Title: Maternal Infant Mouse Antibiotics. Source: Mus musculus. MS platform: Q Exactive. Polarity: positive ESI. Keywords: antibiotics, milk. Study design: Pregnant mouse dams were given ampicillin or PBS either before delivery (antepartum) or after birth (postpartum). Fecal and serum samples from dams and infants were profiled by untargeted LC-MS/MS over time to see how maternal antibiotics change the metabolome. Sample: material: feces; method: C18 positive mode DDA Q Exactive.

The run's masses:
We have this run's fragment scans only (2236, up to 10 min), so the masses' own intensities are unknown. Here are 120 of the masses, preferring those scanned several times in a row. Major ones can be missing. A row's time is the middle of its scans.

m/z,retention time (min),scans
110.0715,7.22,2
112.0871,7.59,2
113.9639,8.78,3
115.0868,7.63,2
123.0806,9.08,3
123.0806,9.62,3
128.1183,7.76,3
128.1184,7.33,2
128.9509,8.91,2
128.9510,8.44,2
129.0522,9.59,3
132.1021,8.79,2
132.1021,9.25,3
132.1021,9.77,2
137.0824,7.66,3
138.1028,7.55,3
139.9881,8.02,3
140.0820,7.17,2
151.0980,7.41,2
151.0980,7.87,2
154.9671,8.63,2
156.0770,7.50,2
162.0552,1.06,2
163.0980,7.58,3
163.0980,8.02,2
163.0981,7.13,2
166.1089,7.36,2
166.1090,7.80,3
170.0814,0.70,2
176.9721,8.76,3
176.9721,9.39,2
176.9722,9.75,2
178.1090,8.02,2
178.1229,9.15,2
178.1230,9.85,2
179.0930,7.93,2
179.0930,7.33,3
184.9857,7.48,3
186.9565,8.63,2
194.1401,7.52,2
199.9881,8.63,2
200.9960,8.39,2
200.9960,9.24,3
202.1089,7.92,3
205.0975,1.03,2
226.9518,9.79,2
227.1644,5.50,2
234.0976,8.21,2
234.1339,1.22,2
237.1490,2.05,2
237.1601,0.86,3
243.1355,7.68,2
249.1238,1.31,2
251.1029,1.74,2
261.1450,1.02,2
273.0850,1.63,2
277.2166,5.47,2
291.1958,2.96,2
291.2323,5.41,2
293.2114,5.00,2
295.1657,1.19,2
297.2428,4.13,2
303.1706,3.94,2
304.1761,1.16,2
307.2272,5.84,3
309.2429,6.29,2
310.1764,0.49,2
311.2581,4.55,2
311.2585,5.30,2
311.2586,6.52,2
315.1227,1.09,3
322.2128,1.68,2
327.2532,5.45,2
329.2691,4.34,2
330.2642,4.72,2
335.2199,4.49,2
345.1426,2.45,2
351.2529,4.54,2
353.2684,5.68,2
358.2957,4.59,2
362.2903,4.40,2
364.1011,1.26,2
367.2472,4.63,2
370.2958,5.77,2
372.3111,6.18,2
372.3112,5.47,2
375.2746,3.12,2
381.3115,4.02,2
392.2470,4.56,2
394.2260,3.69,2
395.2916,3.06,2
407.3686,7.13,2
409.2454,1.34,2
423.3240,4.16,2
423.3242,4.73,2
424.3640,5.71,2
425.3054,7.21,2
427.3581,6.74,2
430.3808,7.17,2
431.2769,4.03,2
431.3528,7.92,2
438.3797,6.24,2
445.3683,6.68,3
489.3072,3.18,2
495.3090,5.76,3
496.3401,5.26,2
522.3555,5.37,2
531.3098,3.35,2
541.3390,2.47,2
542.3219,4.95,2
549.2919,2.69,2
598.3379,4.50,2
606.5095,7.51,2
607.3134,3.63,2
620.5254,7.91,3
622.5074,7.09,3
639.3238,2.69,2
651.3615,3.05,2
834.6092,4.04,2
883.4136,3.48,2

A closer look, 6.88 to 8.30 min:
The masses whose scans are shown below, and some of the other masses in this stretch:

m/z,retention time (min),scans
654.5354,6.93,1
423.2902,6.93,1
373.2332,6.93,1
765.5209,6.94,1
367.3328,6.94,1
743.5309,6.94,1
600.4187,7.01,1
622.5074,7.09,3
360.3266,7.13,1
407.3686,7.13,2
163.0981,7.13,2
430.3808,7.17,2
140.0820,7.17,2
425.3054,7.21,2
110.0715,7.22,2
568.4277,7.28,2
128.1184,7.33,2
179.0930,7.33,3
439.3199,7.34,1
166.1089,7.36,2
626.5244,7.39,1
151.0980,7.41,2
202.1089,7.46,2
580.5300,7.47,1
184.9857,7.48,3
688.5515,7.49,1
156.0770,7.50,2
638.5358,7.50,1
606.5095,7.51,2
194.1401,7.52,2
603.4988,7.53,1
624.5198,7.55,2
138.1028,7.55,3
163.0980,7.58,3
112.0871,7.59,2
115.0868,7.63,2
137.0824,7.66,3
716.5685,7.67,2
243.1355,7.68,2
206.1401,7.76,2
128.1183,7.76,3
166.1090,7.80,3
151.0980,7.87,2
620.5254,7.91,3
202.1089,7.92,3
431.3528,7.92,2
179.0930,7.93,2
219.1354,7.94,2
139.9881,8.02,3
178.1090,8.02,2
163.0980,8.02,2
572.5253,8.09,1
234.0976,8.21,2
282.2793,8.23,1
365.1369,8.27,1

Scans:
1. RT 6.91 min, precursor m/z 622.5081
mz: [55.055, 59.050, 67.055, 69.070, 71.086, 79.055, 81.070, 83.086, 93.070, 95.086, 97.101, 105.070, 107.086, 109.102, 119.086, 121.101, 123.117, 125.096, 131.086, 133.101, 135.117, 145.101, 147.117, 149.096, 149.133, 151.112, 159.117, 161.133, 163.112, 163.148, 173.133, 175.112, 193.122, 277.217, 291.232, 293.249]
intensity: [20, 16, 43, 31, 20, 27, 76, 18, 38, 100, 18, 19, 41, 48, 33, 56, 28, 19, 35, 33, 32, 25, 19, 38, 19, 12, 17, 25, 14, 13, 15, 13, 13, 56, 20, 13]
Best ion formula, uncertain: C37H68NO6+.
Candidates for C37H64O6 [M+NH4]+, with the chance of each:
- CCCCCC1OC1CC=CCCCCCCCC(=O)OCOC(=O)CCCCCCCC=CCC1OC1CCCCC 0.10
- CCCCCCCCCCC(O)C1CCC(C2CCC(C3CCC(CCCCCCCCCC4=CC(C)OC4=O)O3)O2)O1 0.04
- Chamuvarinin, CCCCCCC1CCCC(C2CCC(C3CCC(C(O)CCCCCCCCCCCCC4=CC(C)OC4=O)O3)O2)O1 0.04
- CCCCCCCCCCC(O)C1CCC(C2CCC(C(O)CCCCCCCCCC=CCC3=CC(C)OC3=O)O2)O1 0.04
- CCCCCCCCCCCCC(O)C1CCC(C2CCC(CC=CCCCCCCC(O)CC3=CC(C)OC3=O)O2)O1 0.03
- something else 0.75
Fragment ions:
- 55.055: C4H7+
- 59.050: C3H7O+
- 67.055: C5H7+
- 69.070: C5H9+
- 71.086: C5H11+
- 79.055: C6H7+
- 81.070: C6H9+
- 83.086: C6H11+
- 93.070: C7H9+
- 95.086: C7H11+
- 97.101: C7H13+
- 105.070: C8H9+
- 107.086: C8H11+
- 109.102: C8H13+
- 119.086: C9H11+
- 123.117: C9H15+
- 125.096: C8H13O+
- 131.086: C10H11+
- 145.101: C11H13+
- 147.117: C11H15+
- 149.096: C10H13O+
- 149.133: C11H17+
- 151.112: C10H15O+
- 159.117: C12H15+
- 161.133: C12H17+
- 163.112: C11H15O+
- 163.148: C12H19+
- 173.133: C13H17+
- 175.112: C12H15O+
- 193.122: C12H17O2+
- 277.217: C18H29O2+
- 291.232: C19H31O2+
- 293.249: C19H33O2+

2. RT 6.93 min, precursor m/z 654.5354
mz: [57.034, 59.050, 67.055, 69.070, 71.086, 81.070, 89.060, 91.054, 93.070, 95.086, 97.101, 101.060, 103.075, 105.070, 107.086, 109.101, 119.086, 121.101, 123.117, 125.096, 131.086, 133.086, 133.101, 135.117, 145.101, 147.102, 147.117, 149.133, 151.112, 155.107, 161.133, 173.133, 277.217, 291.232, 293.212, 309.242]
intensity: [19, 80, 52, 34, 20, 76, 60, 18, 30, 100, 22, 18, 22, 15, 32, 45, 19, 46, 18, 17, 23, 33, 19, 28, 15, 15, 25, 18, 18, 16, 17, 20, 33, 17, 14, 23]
Low-mass fragments fit 173.133 C13H17+, 161.133 C12H17+, 155.107 C9H15O2+, 151.112 C10H15O+, 149.133 C11H17+, 147.117 C11H15+, 147.102 C7H15O3+, 145.101 C11H13+, 131.086 C10H11+, 125.096 C8H13O+, 123.117 C9H15+, 119.086 C9H11+, 109.101 C8H13+, 107.086 C8H11+, 105.070 C8H9+, 103.075 C5H11O2+, 101.060 C5H9O2+, 97.101 C7H13+, 95.086 C7H11+, 93.070 C7H9+, 91.054 C7H7+, 89.060 C4H9O2+, 81.070 C6H9+, 71.086 C5H11+, 69.070 C5H9+, 67.055 C5H7+, 59.050 C3H7O+, 57.034 C3H5O+. Often a marker: 91.054 (benzyl or tropylium), 89.060 (polyethylene glycol unit); isomers are possible.

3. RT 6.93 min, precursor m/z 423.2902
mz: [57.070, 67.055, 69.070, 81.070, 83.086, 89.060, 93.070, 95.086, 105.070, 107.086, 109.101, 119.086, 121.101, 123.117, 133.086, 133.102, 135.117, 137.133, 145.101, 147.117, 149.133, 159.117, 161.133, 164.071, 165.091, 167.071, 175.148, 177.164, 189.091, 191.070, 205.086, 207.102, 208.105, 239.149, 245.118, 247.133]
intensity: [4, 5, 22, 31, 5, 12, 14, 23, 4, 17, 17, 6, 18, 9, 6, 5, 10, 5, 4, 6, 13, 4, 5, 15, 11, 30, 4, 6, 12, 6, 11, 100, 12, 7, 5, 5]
Best ion formula, uncertain: C28H39O3+.
Fragment ions:
- 67.055: C5H7+
- 69.070: C5H9+
- 81.070: C6H9+
- 83.086: C6H11+
- 93.070: C7H9+
- 95.086: C7H11+
- 107.086: C8H11+
- 109.101: C8H13+
- 119.086: C9H11+
- 123.117: C9H15+
- 137.133: C10H17+
- 145.101: C11H13+
- 147.117: C11H15+
- 149.133: C11H17+
- 159.117: C12H15+
- 161.133: C12H17+
- 165.091: C10H13O2+
- 167.071: C9H11O3+
- 177.164: C13H21+
- 189.091: C12H13O2+
- 191.070: C11H11O3+
- 205.086: C12H13O3+
- 207.102: C12H15O3+
- 245.118: C15H17O3+ loss of C13H22
- 247.133: C15H19O3+ loss of C13H20

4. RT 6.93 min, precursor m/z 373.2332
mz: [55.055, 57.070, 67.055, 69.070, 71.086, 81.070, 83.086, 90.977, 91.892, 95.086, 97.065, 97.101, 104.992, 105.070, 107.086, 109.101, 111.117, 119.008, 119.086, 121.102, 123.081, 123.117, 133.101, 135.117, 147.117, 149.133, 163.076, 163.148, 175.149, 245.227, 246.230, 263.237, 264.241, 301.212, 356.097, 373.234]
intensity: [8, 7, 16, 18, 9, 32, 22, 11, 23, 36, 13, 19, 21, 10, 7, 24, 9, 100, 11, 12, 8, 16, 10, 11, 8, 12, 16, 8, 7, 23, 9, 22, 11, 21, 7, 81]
Low-mass fragments fit 163.148 C12H19+, 149.133 C11H17+, 147.117 C11H15+, 123.117 C9H15+, 123.081 C8H11O+, 119.086 C9H11+, 111.117 C8H15+, 109.101 C8H13+, 107.086 C8H11+, 105.070 C8H9+, 97.101 C7H13+, 97.065 C6H9O+, 95.086 C7H11+, 83.086 C6H11+, 81.070 C6H9+, 71.086 C5H11+, 69.070 C5H9+, 67.055 C5H7+, 57.070 C4H9+, 55.055 C4H7+.

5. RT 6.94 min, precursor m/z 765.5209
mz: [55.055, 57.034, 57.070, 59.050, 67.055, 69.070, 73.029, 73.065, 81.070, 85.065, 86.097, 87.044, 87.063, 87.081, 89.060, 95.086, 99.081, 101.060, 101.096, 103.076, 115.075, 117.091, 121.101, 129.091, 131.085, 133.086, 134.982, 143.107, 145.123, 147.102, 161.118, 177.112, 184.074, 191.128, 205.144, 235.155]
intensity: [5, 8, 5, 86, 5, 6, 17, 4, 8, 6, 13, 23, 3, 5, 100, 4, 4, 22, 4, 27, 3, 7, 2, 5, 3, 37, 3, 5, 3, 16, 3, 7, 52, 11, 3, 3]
Low-mass fragments fit 147.102 C7H15O3+, 129.091 C7H13O2+, 117.091 C6H13O2+, 103.076 C5H11O2+, 101.060 C5H9O2+, 89.060 C4H9O2+, 87.081 C5H11O+, 87.044 C4H7O2+, 86.097 C5H12N+, 85.065 C5H9O+, 81.070 C6H9+, 73.029 C3H5O2+, 69.070 C5H9+, 59.050 C3H7O+, 57.034 C3H5O+. Often a marker: 89.060 (polyethylene glycol unit); isomers are possible.

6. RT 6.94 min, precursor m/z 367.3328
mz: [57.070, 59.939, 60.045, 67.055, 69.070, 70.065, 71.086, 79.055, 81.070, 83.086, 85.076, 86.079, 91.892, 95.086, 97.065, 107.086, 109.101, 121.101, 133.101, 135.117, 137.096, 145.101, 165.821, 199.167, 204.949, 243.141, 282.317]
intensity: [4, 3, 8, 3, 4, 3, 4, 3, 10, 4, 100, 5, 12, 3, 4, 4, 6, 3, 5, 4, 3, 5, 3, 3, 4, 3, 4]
Best ion formula, uncertain: C22H43N2O2+.
Candidates for C22H42N2O2 [M+H]+, with the chance of each:
- 12-hydroxy-N-pyrrolidin-1-yloctadec-9-enamide, CCCCCCC(O)CC=CCCCCCCCC(=O)NN1CCCC1 0.48
- something else 0.52
Fragment ions:
- 60.045: C2H6NO+
- 71.086: C5H11+
- 81.070: C6H9+
- 83.086: C6H11+
- 85.076: C4H9N2+
- 97.065: C6H9O+
- 109.101: C8H13+
- 145.101: C11H13+

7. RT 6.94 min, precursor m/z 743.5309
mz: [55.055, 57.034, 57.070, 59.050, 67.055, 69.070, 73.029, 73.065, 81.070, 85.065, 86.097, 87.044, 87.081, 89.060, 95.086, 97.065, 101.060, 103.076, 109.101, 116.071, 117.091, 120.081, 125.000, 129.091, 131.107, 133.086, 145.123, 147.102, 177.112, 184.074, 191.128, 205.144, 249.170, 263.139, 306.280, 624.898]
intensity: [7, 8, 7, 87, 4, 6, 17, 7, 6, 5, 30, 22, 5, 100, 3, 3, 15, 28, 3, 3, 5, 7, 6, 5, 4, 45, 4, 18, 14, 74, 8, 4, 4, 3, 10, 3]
Low-mass fragments fit 147.102 C7H15O3+, 129.091 C7H13O2+, 120.081 C8H10N+, 103.076 C5H11O2+, 101.060 C5H9O2+, 89.060 C4H9O2+, 87.044 C4H7O2+, 86.097 C5H12N+, 85.065 C5H9O+, 81.070 C6H9+, 73.065 C4H9O+, 73.029 C3H5O2+, 69.070 C5H9+, 59.050 C3H7O+, 57.070 C4H9+, 57.034 C3H5O+, 55.055 C4H7+. Often a marker: 89.060 (polyethylene glycol unit); isomers are possible.

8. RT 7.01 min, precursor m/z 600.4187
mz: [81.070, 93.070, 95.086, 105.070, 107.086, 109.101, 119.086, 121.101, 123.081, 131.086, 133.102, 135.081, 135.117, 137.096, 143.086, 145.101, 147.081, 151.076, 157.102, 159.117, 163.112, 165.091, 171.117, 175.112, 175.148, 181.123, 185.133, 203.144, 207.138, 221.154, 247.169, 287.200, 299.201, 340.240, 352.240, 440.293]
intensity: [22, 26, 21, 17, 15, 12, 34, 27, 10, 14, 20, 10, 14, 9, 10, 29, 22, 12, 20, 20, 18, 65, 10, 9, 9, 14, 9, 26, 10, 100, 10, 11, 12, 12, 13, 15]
Low-mass fragments fit 171.117 C13H15+, 165.091 C10H13O2+, 163.112 C11H15O+, 159.117 C12H15+, 157.102 C12H13+, 151.076 C9H11O2+, 145.101 C11H13+, 143.086 C11H11+, 137.096 C9H13O+, 135.081 C9H11O+, 131.086 C10H11+, 123.081 C8H11O+, 119.086 C9H11+, 109.101 C8H13+, 107.086 C8H11+, 105.070 C8H9+, 95.086 C7H11+, 93.070 C7H9+, 81.070 C6H9+. Candidate ion formulas, none certain: C36H59NO4P+ 0.25.

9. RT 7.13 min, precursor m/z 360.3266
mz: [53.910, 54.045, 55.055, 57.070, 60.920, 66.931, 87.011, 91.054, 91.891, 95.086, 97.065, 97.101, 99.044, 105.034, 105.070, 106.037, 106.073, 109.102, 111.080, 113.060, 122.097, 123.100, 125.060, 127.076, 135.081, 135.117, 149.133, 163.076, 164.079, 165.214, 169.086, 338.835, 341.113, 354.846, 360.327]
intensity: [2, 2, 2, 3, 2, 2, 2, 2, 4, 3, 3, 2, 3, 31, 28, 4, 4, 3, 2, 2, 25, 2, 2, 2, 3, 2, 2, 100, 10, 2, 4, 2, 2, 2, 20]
Ion formula C24H42NO+; adduct and structure open.

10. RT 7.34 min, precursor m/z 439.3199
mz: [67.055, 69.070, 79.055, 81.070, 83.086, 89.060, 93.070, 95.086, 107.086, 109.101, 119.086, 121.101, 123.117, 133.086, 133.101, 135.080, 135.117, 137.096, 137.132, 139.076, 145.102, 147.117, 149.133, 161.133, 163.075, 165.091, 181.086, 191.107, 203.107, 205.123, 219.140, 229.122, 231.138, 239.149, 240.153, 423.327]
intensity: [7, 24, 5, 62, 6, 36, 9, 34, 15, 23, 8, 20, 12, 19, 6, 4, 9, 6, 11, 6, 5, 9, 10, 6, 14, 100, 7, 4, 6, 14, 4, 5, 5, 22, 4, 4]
Best ion formula, uncertain: C29H43O3+.
Fragment ions:
- 67.055: C5H7+
- 69.070: C5H9+
- 79.055: C6H7+
- 81.070: C6H9+
- 83.086: C6H11+
- 93.070: C7H9+
- 95.086: C7H11+
- 107.086: C8H11+
- 109.101: C8H13+
- 119.086: C9H11+
- 123.117: C9H15+
- 135.080: C9H11O+
- 137.096: C9H13O+
- 137.132: C10H17+
- 139.076: C8H11O2+
- 145.102: C11H13+
- 147.117: C11H15+
- 149.133: C11H17+
- 161.133: C12H17+
- 163.075: C10H11O2+
- 165.091: C10H13O2+
- 181.086: C10H13O3+
- 191.107: C12H15O2+
- 203.107: C13H15O2+
- 205.123: C13H17O2+
- 229.122: C15H17O2+
- 231.138: C15H19O2+

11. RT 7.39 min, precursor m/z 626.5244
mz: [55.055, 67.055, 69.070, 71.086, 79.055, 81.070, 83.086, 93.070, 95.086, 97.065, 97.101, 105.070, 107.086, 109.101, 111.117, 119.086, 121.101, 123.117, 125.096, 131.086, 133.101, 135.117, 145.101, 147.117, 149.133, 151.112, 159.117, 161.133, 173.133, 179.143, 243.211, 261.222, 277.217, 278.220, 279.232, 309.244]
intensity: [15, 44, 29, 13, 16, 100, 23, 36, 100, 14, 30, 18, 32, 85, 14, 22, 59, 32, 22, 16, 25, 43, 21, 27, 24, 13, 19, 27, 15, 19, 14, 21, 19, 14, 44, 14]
Low-mass fragments fit 173.133 C13H17+, 161.133 C12H17+, 159.117 C12H15+, 151.112 C10H15O+, 149.133 C11H17+, 147.117 C11H15+, 145.101 C11H13+, 131.086 C10H11+, 125.096 C8H13O+, 123.117 C9H15+, 119.086 C9H11+, 111.117 C8H15+, 109.101 C8H13+, 107.086 C8H11+, 105.070 C8H9+, 97.101 C7H13+, 97.065 C6H9O+, 95.086 C7H11+, 93.070 C7H9+, 83.086 C6H11+, 81.070 C6H9+, 79.055 C6H7+, 71.086 C5H11+, 69.070 C5H9+, 67.055 C5H7+, 55.055 C4H7+.

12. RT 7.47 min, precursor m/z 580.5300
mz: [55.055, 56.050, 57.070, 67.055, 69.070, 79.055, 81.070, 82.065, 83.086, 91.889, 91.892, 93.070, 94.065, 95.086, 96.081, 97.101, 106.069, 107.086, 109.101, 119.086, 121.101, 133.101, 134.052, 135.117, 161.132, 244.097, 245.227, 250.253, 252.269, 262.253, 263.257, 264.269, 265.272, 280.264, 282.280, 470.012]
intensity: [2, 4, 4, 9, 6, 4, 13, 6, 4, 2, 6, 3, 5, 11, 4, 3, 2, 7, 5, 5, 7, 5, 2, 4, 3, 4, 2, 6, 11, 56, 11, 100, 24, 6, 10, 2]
Likely formula C36H69NO4 ([M+H]+, ion C36H70NO4+). Class: Sphingolipids.
Fragment ions:
- 56.050: C3H6N+
- 67.055: C5H7+
- 69.070: C5H9+
- 79.055: C6H7+
- 81.070: C6H9+
- 82.065: C5H8N+
- 94.065: C6H8N+
- 95.086: C7H11+
- 107.086: C8H11+
- 109.101: C8H13+
- 119.086: C9H11+
- 250.253: C17H32N+
- 252.269: C17H34N+
- 262.253: C18H32N+
- 264.269: C18H34N+
- 280.264: C18H34NO+
- 282.280: C18H36NO+

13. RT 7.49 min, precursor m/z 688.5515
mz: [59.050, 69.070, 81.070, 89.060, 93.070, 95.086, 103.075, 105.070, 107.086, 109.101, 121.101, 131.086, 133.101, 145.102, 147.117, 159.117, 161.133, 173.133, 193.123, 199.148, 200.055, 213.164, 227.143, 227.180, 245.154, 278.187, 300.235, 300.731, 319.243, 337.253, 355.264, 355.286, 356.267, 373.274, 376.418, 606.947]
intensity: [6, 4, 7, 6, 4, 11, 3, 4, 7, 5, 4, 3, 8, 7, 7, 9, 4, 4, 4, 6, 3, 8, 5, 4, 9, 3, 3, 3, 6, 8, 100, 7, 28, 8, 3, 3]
[M+NH4]+ of C42H70O6; a weak lead is cholic acid-C18:2, CCCCCC=CCC=CCCCCCCCC(=O)OC1CCC2(C)C(C1)CC(O)C1C2CC(O)C2(C)C(C(C)CCC(=O)O)CCC12 or something close to it.
Fragment ions:
- 59.050: C3H7O+
- 81.070: C6H9+
- 95.086: C7H11+
- 107.086: C8H11+
- 109.101: C8H13+
- 145.102: C11H13+
- 147.117: C11H15+
- 159.117: C12H15+
- 161.133: C12H17+
- 173.133: C13H17+
- 193.123: C12H17O2+
- 199.148: C15H19+
- 213.164: C16H21+
- 227.143: C16H19O+
- 245.154: C16H21O2+
- 319.243: C24H31+
- 337.253: C24H33O+
- 355.264: C24H35O2+
- 355.286: C21H39O4+
- 373.274: C24H37O3+

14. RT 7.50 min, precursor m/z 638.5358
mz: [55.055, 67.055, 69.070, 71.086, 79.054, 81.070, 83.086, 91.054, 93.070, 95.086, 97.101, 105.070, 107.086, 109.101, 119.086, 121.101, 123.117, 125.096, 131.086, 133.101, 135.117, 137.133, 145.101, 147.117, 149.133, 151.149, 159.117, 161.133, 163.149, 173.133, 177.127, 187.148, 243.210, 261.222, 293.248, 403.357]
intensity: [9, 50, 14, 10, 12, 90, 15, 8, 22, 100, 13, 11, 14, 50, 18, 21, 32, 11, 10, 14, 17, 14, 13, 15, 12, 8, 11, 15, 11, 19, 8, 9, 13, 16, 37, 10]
Likely formula C38H68O6 ([M+NH4]+, ion C38H72NO6+).
Fragment ions:
- 55.055: C4H7+
- 67.055: C5H7+
- 69.070: C5H9+
- 71.086: C5H11+
- 79.054: C6H7+
- 81.070: C6H9+
- 83.086: C6H11+
- 91.054: C7H7+
- 93.070: C7H9+
- 95.086: C7H11+
- 97.101: C7H13+
- 105.070: C8H9+
- 107.086: C8H11+
- 109.101: C8H13+
- 119.086: C9H11+
- 123.117: C9H15+
- 125.096: C8H13O+
- 131.086: C10H11+
- 137.133: C10H17+
- 145.101: C11H13+
- 147.117: C11H15+
- 149.133: C11H17+
- 151.149: C11H19+
- 159.117: C12H15+
- 161.133: C12H17+
- 163.149: C12H19+
- 173.133: C13H17+
- 177.127: C12H17O+
- 187.148: C14H19+
- 243.210: C18H27+
- 261.222: C18H29O+
- 293.248: C19H33O2+
- 403.357: C27H47O2+

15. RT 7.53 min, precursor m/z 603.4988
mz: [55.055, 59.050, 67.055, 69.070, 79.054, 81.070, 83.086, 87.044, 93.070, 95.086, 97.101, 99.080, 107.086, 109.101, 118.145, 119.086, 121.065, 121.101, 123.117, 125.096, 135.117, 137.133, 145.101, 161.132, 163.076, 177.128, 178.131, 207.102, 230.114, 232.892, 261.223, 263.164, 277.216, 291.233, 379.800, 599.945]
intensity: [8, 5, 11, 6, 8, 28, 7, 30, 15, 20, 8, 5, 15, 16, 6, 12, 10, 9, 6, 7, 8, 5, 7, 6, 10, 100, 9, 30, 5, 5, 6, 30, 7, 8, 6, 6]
Ion C38H67O5+; neutral C38H66O5, RDBE 6; structure open.
Fragment ions:
- 55.055: C4H7+
- 59.050: C3H7O+
- 67.055: C5H7+
- 69.070: C5H9+
- 79.054: C6H7+
- 81.070: C6H9+
- 83.086: C6H11+
- 87.044: C4H7O2+
- 93.070: C7H9+
- 95.086: C7H11+
- 97.101: C7H13+
- 99.080: C6H11O+
- 107.086: C8H11+
- 109.101: C8H13+
- 119.086: C9H11+
- 121.065: C8H9O+
- 123.117: C9H15+
- 125.096: C8H13O+
- 137.133: C10H17+
- 145.101: C11H13+
- 161.132: C12H17+
- 163.076: C10H11O2+
- 177.128: C12H17O+
- 207.102: C12H15O3+
- 263.164: C16H23O3+
- 277.216: C18H29O2+
- 291.233: C19H31O2+

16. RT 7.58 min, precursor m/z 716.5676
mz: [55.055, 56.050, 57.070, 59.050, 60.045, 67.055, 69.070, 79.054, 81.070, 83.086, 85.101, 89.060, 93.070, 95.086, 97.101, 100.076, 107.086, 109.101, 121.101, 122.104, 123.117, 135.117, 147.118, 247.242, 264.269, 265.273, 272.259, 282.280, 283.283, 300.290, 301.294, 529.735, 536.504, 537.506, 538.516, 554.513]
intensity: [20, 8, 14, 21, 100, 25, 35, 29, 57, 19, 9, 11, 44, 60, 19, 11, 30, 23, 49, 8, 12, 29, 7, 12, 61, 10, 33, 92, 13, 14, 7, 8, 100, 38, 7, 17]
Lipid HexCer 34:1;O3 (C40H77NO9, [M+H]+); chains and positions are not fixed.
Fragment ions:
- 55.055: C4H7+
- 56.050: C3H6N+
- 57.070: C4H9+
- 59.050: C3H7O+
- 60.045: C2H6NO+
- 67.055: C5H7+
- 69.070: C5H9+
- 79.054: C6H7+
- 81.070: C6H9+
- 83.086: C6H11+
- 85.101: C6H13+
- 93.070: C7H9+
- 95.086: C7H11+
- 97.101: C7H13+
- 100.076: C5H10NO+
- 107.086: C8H11+
- 109.101: C8H13+
- 123.117: C9H15+
- 147.118: C11H15+
- 247.242: C18H31+
- 264.269: C18H34N+
- 272.259: C16H34NO2+
- 282.280: C18H36NO+
- 300.290: C18H38NO2+
- 536.504: C34H66NO3+ loss of C6H12O6

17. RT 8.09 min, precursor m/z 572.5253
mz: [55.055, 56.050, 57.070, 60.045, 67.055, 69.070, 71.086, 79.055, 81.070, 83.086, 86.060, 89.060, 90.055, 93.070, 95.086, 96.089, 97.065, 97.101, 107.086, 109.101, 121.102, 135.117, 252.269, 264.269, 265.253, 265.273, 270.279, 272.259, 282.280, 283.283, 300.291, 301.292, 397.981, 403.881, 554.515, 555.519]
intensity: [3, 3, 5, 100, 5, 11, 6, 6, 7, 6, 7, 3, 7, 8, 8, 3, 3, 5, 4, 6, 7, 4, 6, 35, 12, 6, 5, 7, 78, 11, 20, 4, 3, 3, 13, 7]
Ion formula C34H70NO5+; adduct and structure open.
Fragment ions:
- 57.070: C4H9+
- 60.045: C2H6NO+
- 67.055: C5H7+
- 69.070: C5H9+
- 71.086: C5H11+
- 79.055: C6H7+
- 81.070: C6H9+
- 83.086: C6H11+
- 86.060: C4H8NO+
- 90.055: C3H8NO2+
- 93.070: C7H9+
- 95.086: C7H11+
- 97.101: C7H13+
- 109.101: C8H13+
- 252.269: C17H34N+
- 264.269: C18H34N+
- 265.253: C18H33O+
- 270.279: C17H36NO+
- 272.259: C16H34NO2+
- 282.280: C18H36NO+
- 300.291: C18H38NO2+
- 554.515: C34H68NO4+ loss of H2O

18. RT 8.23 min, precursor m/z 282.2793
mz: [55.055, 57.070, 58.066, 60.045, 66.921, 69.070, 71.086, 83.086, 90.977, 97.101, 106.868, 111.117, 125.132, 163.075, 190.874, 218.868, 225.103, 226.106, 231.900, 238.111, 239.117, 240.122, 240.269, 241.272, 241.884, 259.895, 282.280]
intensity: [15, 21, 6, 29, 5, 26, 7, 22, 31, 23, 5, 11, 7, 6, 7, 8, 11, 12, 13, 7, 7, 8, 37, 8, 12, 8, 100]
Ion formula C18H36NO+; adduct and structure open.
Fragment ions:
- 55.055: C4H7+
- 57.070: C4H9+
- 58.066: C3H8N+
- 60.045: C2H6NO+
- 69.070: C5H9+
- 71.086: C5H11+
- 83.086: C6H11+ loss of C12H25NO
- 97.101: C7H13+ loss of C11H23NO
- 111.117: C8H15+ loss of C10H21NO
- 125.132: C9H17+ loss of C9H19NO
- 240.269: C16H34N+ loss of C2H2O
- 282.280: C18H36NO+ precursor

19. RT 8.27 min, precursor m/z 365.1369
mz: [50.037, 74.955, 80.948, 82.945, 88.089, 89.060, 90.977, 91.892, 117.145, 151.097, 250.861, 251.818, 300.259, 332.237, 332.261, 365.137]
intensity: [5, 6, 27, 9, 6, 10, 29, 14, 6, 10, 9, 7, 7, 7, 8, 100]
Best ion formula, uncertain: C20H22NaO5+. This ion alone may not settle the call.

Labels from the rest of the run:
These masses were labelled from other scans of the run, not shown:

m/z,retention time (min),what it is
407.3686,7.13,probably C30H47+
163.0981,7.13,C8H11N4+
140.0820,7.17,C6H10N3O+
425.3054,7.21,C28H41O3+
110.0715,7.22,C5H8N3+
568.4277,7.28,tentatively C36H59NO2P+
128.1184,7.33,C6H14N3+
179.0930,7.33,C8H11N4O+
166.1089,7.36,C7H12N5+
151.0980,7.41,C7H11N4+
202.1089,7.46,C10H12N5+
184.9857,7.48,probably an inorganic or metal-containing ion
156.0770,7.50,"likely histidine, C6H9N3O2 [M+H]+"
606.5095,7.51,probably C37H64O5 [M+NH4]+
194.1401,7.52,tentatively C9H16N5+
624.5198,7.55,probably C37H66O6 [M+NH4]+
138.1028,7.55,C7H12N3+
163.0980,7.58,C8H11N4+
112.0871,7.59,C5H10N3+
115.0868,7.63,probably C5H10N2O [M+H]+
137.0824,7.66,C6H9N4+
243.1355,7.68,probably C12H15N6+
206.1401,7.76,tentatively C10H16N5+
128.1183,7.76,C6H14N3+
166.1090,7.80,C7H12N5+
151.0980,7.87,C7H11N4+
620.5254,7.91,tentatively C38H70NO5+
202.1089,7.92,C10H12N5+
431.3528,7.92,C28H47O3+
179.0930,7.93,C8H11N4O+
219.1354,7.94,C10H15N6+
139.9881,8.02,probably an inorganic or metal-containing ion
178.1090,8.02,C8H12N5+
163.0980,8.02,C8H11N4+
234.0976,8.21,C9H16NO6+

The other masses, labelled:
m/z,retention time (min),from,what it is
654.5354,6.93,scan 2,unknown
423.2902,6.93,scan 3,tentatively C28H39O3+
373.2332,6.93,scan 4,unknown
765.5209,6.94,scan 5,unknown
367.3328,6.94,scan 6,tentatively C22H43N2O2+
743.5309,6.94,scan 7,unknown
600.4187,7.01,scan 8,unknown
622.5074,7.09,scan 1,tentatively C37H68NO6+
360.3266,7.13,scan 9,probably C24H42NO+
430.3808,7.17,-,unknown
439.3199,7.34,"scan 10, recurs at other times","tentatively C29H43O3+ (perhaps background, or a peak's tail)"
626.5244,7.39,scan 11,unknown
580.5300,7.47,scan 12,probably C36H69NO4 [M+H]+
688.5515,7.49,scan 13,"tentatively cholic acid-C18:2 or an isomer, C42H70O6 [M+NH4]+"
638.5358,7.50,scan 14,probably C38H68O6 [M+NH4]+
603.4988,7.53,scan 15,C38H67O5+
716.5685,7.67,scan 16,"HexCer 34:1;O3, C40H77NO9 [M+H]+"
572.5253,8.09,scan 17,C34H70NO5+
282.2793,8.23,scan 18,C18H36NO+
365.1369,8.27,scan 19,tentatively C20H22NaO5+